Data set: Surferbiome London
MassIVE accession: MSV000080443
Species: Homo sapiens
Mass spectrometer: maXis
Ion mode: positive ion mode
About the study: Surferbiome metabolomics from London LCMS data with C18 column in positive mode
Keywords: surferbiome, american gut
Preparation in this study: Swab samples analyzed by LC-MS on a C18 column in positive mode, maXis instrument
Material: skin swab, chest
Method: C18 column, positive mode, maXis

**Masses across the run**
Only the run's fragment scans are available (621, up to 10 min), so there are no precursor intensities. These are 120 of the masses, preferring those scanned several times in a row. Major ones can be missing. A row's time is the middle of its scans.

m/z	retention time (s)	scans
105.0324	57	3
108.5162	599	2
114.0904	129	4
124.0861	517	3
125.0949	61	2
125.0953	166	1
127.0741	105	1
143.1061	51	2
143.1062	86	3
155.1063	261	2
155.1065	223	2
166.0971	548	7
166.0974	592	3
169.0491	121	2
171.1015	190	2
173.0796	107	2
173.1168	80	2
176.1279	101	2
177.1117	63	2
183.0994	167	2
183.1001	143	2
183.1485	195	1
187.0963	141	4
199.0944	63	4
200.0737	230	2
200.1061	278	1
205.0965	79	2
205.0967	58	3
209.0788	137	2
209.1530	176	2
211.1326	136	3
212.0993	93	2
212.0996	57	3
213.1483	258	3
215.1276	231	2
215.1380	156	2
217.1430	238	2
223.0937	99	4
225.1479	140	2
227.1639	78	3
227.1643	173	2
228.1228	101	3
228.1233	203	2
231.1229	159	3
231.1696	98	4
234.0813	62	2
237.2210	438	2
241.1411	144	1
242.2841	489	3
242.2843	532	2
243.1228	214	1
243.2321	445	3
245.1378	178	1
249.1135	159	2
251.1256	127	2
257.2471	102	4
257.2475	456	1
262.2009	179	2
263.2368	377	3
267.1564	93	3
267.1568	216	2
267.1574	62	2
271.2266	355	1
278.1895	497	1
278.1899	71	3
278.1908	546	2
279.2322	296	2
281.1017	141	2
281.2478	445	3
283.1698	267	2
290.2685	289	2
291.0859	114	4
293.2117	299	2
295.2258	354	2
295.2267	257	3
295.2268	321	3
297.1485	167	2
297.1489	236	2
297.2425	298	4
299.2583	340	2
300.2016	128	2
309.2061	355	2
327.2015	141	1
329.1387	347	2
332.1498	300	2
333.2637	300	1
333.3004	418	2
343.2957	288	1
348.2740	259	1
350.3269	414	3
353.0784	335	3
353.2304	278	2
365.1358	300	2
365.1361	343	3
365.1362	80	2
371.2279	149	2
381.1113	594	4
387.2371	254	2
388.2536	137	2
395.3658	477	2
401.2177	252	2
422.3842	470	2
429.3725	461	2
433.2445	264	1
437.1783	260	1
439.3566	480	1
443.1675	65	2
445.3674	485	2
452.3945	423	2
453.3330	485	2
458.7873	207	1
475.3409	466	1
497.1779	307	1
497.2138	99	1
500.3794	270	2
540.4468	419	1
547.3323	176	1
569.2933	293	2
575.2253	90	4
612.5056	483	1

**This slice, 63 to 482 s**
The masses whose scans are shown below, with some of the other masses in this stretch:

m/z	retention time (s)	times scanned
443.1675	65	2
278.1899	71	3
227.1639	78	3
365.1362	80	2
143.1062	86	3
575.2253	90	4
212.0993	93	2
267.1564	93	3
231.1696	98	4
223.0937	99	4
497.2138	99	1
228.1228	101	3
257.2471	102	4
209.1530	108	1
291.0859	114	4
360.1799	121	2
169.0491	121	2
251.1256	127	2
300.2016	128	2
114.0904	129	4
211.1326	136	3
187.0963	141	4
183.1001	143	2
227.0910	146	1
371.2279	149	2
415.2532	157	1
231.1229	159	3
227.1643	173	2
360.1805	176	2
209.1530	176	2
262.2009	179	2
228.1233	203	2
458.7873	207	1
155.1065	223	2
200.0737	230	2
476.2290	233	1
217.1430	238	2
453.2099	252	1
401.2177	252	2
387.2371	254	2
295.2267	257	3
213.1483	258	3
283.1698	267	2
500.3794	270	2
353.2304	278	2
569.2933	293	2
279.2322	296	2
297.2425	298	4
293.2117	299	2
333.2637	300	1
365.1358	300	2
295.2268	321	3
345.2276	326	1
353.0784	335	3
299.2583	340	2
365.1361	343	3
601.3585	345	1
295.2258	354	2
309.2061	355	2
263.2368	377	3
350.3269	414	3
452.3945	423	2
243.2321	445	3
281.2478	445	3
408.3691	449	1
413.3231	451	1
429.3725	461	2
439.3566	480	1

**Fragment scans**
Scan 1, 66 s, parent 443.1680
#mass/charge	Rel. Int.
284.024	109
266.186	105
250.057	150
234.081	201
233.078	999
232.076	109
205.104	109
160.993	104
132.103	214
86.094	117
Ion formula C22H28NaO8+; adduct and structure open. Estimated probability 0.91.
Peak formulas, by exact mass: 266.186 = C16H26O3+•; 233.078 = C11H14NaO4+

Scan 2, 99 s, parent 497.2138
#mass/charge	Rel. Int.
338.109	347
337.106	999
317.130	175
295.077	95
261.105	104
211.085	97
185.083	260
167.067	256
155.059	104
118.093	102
Unknown.

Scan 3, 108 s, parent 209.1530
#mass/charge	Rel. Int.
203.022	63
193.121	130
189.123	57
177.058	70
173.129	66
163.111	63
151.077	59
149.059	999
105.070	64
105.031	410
Tentative composition C13H21O2+. This spectrum alone may not be enough to confirm it. Much of the strong signal is not assigned to this ion.

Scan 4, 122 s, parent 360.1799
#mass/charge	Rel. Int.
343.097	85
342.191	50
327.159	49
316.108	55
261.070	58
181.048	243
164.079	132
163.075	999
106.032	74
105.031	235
Ion formula C20H26NO5+; adduct and structure open. Estimated probability 0.95.
Peak formulas, by exact mass: 181.048 = C9H9O4+ (C11H17NO lost); 163.075 = C10H11O2+ (C10H15NO3 lost)

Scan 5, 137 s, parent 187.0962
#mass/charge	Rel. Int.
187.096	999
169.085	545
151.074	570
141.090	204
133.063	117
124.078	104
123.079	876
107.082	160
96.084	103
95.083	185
Likely formula C9H14O4 ([M+H]+, ion C9H15O4+). Estimated probability 0.92.
Structure candidates for C9H14O4 [M+H]+, most likely first: 0.06 3-(7-oxooxepan-2-yl)propanoic acid, O=C(O)CCC1CCCCC(=O)O1; 0.94 none of these
Peak formulas, by exact mass: 187.096 = C9H15O4+ precursor; 169.085 = C9H13O3+ (H2O lost); 151.074 = C9H11O2+ (2 H2O lost); 141.090 = C8H13O2+ (CH2O2 lost); 123.079 = C8H11O+ (CH2O2 + H2O lost)

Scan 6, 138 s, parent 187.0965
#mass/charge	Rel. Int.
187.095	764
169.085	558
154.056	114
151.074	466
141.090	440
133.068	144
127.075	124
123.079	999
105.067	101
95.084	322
Likely formula C9H14O4 ([M+H]+, ion C9H15O4+). Estimated probability 0.92.
Structure candidates for C9H14O4 [M+H]+, most likely first: 0.06 3-(7-oxooxepan-2-yl)propanoic acid, O=C(O)CCC1CCCCC(=O)O1; 0.94 none of these
Peak formulas, by exact mass: 187.095 = C9H15O4+ precursor; 169.085 = C9H13O3+ (H2O lost); 151.074 = C9H11O2+ (2 H2O lost); 141.090 = C8H13O2+ (CH2O2 lost); 127.075 = C7H11O2+ (C2H4O2 lost); 123.079 = C8H11O+ (CH2O2 + H2O lost)

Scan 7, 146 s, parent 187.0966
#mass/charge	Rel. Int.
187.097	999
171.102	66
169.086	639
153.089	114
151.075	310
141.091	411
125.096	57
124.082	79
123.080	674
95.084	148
Ion formula C9H15O4+; adduct and structure open. Estimated probability 1.00.
Peak formulas, by exact mass: 187.097 = C9H15O4+ precursor; 169.086 = C9H13O3+ (H2O lost); 151.075 = C9H11O2+ (2 H2O lost); 141.091 = C8H13O2+ (CH2O2 lost); 125.096 = C8H13O+ (CH2O3 lost); 123.080 = C8H11O+ (CH2O2 + H2O lost)

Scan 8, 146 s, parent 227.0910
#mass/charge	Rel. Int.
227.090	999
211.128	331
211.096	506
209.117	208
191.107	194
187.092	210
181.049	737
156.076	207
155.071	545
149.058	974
Tentative composition C11H15O5+.

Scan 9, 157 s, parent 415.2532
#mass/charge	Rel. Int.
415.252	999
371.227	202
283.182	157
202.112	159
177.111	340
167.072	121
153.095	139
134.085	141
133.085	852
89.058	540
[M+H]+ of C18H38O10, probably Nonaethylene glycol, OCCOCCOCCOCCOCCOCCOCCOCCOCCO.

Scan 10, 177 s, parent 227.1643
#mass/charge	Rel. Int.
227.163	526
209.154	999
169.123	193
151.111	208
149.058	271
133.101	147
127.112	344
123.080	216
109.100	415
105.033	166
Ion formula C13H23O3+; adduct and structure open. Estimated probability 1.00.
Peak formulas, by exact mass: 227.163 = C13H23O3+ precursor; 209.154 = C13H21O2+ (H2O lost); 169.123 = C10H17O2+ (C3H6O lost); 151.111 = C10H15O+ (C3H8O2 lost); 133.101 = C10H13+; 127.112 = C8H15O+ (C5H8O2 lost); 123.080 = C8H11O+ (C5H12O2 lost); 109.100 = C8H13+ (C5H10O3 lost); 105.033 = C7H5O+

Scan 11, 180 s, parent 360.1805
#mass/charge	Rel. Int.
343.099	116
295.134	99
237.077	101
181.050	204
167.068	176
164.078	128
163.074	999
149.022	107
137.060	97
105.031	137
Ion formula C20H26NO5+; adduct and structure open. Estimated probability 0.92.
Peak formulas, by exact mass: 181.050 = C9H9O4+ (C11H17NO lost); 163.074 = C10H11O2+ (C10H15NO3 lost); 149.022 = C8H5O3+; 137.060 = C8H9O2+

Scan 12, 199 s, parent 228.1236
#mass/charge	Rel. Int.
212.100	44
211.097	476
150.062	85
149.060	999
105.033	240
Ion formula C11H18NO4+; adduct and structure open. Estimated probability 1.00.
Peak formulas, by exact mass: 211.097 = C11H15O4+ (NH3 lost); 149.060 = C9H9O2+; 105.033 = C7H5O+

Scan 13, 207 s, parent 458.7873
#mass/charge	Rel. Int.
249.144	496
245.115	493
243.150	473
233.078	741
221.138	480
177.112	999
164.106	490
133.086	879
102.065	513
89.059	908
Small ions: 133.086 C6H13O3+, 102.065 C3H8N3O+, 89.059 C4H9O2+. Commonly read as 133.086 (polyethylene glycol unit), 89.059 (polyethylene glycol unit), though other structures fit.

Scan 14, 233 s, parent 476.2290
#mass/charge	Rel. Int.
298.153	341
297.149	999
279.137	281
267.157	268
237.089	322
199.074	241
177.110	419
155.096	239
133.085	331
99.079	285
No annotation.

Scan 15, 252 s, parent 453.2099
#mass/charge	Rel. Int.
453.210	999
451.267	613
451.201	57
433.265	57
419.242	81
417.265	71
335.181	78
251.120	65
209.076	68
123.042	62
Tentative composition C21H34NaO9+. Another ion of the same compound would help confirm this.

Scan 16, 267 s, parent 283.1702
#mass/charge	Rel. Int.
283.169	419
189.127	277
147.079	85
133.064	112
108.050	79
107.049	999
Ion formula C19H23O2+; adduct and structure open. Estimated probability 1.00.
Structure candidates for C19H24O3 [M+H-H2O]+, most likely first: 0.10 Centrolobol, Oc1ccc(CCCCC(O)CCc2ccc(O)cc2)cc1; 0.90 none of these
Peak formulas, by exact mass: 283.169 = C19H23O2+ precursor; 189.127 = C13H17O+ (C6H6O lost); 147.079 = C10H11O+ (C9H12O lost); 133.064 = C9H9O+ (C10H14O lost); 107.049 = C7H7O+ (C12H16O lost)

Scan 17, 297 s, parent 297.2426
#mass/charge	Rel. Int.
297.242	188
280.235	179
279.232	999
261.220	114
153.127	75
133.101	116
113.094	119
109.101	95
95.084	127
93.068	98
Ion formula C18H33O3+; adduct and structure open. Estimated probability 1.00.
Peak formulas, by exact mass: 297.242 = C18H33O3+ precursor; 279.232 = C18H31O2+ (H2O lost); 261.220 = C18H29O+ (2 H2O lost); 153.127 = C10H17O+ (C8H16O2 lost); 133.101 = C10H13+; 109.101 = C8H13+ (C10H20O3 lost); 95.084 = C7H11+

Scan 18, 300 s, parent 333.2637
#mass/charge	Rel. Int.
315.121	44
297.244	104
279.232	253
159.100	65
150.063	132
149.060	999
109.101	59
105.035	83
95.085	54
Small ions: 109.101 C8H13+, 95.085 C7H11+. Candidate ion formulas, none certain: C18H37O5+, score 0.49.

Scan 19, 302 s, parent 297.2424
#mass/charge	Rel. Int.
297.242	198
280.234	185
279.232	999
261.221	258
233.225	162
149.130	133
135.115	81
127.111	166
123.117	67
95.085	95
Ion formula C18H33O3+; adduct and structure open. Estimated probability 1.00.
Peak formulas, by exact mass: 297.242 = C18H33O3+ precursor; 279.232 = C18H31O2+ (H2O lost); 261.221 = C18H29O+ (2 H2O lost); 233.225 = C17H29+ (CH2O2 + H2O lost); 127.111 = C8H15O+ (C10H18O2 lost); 123.117 = C9H15+ (C9H18O3 lost); 95.085 = C7H11+

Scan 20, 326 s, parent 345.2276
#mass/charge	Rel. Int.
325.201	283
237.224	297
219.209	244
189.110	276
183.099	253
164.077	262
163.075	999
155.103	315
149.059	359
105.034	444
Tentative composition C18H33O6+. This spectrum alone may not be enough to confirm it. Much of the strong signal is not assigned to this ion.

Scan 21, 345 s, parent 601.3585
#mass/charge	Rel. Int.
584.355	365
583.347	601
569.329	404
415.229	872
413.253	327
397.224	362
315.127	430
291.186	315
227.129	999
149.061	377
Precursor loses H2O to 583.347, CH4O to 569.329.

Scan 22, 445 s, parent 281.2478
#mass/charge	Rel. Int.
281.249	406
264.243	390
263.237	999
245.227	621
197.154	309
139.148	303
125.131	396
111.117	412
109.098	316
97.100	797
Ion formula C18H33O2+; adduct and structure open. Estimated probability 1.00.
Peak formulas, by exact mass: 281.249 = C18H33O2+ precursor; 263.237 = C18H31O+ (H2O lost); 245.227 = C18H29+ (2 H2O lost); 139.148 = C10H19+ (C8H14O2 lost); 125.131 = C9H17+ (C9H16O2 lost); 111.117 = C8H15+ (C10H18O2 lost); 97.100 = C7H13+ (C11H20O2 lost)

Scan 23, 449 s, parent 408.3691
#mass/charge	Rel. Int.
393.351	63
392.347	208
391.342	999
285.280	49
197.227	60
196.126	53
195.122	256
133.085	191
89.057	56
Tentatively 2-[2-[2-(2-tetradecoxyethoxy)ethoxy]ethoxy]ethanol, CCCCCCCCCCCCCCOCCOCCOCCOCCO or a related isomer (C22H46O5, [M+NH4]+). Estimated probability 0.60.
Peak formulas, by exact mass: 391.342 = C22H47O5+ (NH3 lost); 197.227 = C14H29+; 195.122 = C8H19O5+

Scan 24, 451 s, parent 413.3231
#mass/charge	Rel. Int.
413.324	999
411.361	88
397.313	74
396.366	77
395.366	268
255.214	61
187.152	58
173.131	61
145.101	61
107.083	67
Elutes with scan 23, and together they fit one molecule, C22H46O5, as [M+NH4]+ there and [M+Na]+ here. That would make the ion C22H46NaO5+.

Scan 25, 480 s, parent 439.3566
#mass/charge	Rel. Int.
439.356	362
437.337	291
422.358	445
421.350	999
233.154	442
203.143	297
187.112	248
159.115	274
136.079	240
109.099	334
Tentative composition C30H47O2+.

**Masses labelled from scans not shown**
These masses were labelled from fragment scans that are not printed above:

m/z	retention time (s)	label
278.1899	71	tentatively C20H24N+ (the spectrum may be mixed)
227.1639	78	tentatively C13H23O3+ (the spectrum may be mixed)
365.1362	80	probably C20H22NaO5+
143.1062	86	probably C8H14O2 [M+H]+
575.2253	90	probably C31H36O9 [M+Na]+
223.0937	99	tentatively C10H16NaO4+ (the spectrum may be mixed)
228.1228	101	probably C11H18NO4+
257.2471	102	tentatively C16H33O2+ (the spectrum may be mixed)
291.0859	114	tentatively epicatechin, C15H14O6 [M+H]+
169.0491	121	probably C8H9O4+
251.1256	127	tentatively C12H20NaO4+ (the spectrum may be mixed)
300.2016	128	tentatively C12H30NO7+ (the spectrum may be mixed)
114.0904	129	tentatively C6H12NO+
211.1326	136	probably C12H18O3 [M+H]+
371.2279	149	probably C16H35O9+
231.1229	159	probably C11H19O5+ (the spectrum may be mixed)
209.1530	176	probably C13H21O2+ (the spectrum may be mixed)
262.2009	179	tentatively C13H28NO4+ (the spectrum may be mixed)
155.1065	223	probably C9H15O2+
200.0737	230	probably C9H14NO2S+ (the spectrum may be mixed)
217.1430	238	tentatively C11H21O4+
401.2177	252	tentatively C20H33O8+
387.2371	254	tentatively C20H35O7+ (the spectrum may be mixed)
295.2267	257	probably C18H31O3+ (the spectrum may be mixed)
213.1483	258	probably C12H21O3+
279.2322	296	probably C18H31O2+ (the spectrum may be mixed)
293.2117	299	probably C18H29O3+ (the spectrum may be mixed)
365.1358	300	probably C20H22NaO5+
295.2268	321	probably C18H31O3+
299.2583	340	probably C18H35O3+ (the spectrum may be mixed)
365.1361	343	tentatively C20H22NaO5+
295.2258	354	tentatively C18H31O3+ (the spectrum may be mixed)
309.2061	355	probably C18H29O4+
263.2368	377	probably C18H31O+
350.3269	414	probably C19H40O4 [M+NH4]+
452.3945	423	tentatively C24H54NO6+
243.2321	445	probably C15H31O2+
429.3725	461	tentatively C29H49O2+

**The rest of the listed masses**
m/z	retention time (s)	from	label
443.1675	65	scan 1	C22H28NaO8+
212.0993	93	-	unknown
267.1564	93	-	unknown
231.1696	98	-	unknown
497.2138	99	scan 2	unknown
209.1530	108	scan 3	tentatively C13H21O2+ (the spectrum may be mixed)
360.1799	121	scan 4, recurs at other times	C20H26NO5+ (perhaps background, or a peak's tail)
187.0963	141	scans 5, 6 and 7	probably C9H14O4 [M+H]+
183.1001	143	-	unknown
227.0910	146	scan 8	tentatively C11H15O5+
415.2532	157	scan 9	likely Nonaethylene glycol, C18H38O10 [M+H]+, usually a lab contaminant
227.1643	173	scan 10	C13H23O3+
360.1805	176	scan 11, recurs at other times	C20H26NO5+ (perhaps background, or a peak's tail)
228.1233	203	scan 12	C11H18NO4+
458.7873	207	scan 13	unknown
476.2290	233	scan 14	unknown
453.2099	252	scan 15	tentatively C21H34NaO9+
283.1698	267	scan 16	C19H23O2+
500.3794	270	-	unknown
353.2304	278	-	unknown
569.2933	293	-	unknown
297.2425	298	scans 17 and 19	C18H33O3+
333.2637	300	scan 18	unknown
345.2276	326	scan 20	tentatively C18H33O6+ (the spectrum may be mixed)
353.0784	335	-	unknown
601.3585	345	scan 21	unknown
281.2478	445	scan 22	C18H33O2+
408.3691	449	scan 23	tentatively 2-[2-[2-(2-tetradecoxyethoxy)ethoxy]ethoxy]ethanol or an isomer, C22H46O5 [M+NH4]+, usually a lab contaminant
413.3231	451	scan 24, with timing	probably [M+Na]+ of the molecule that gives 408.3691 (C22H46O5), usually a lab contaminant
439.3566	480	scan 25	tentatively C30H47O2+

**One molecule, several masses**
- At 449 s, 2 masses probably come from one molecule, tentatively 2-[2-[2-(2-tetradecoxyethoxy)ethoxy]ethoxy]ethanol or an isomer (C22H46O5), usually a lab contaminant: 408.3691 [M+NH4]+ and 413.3231 [M+Na]+.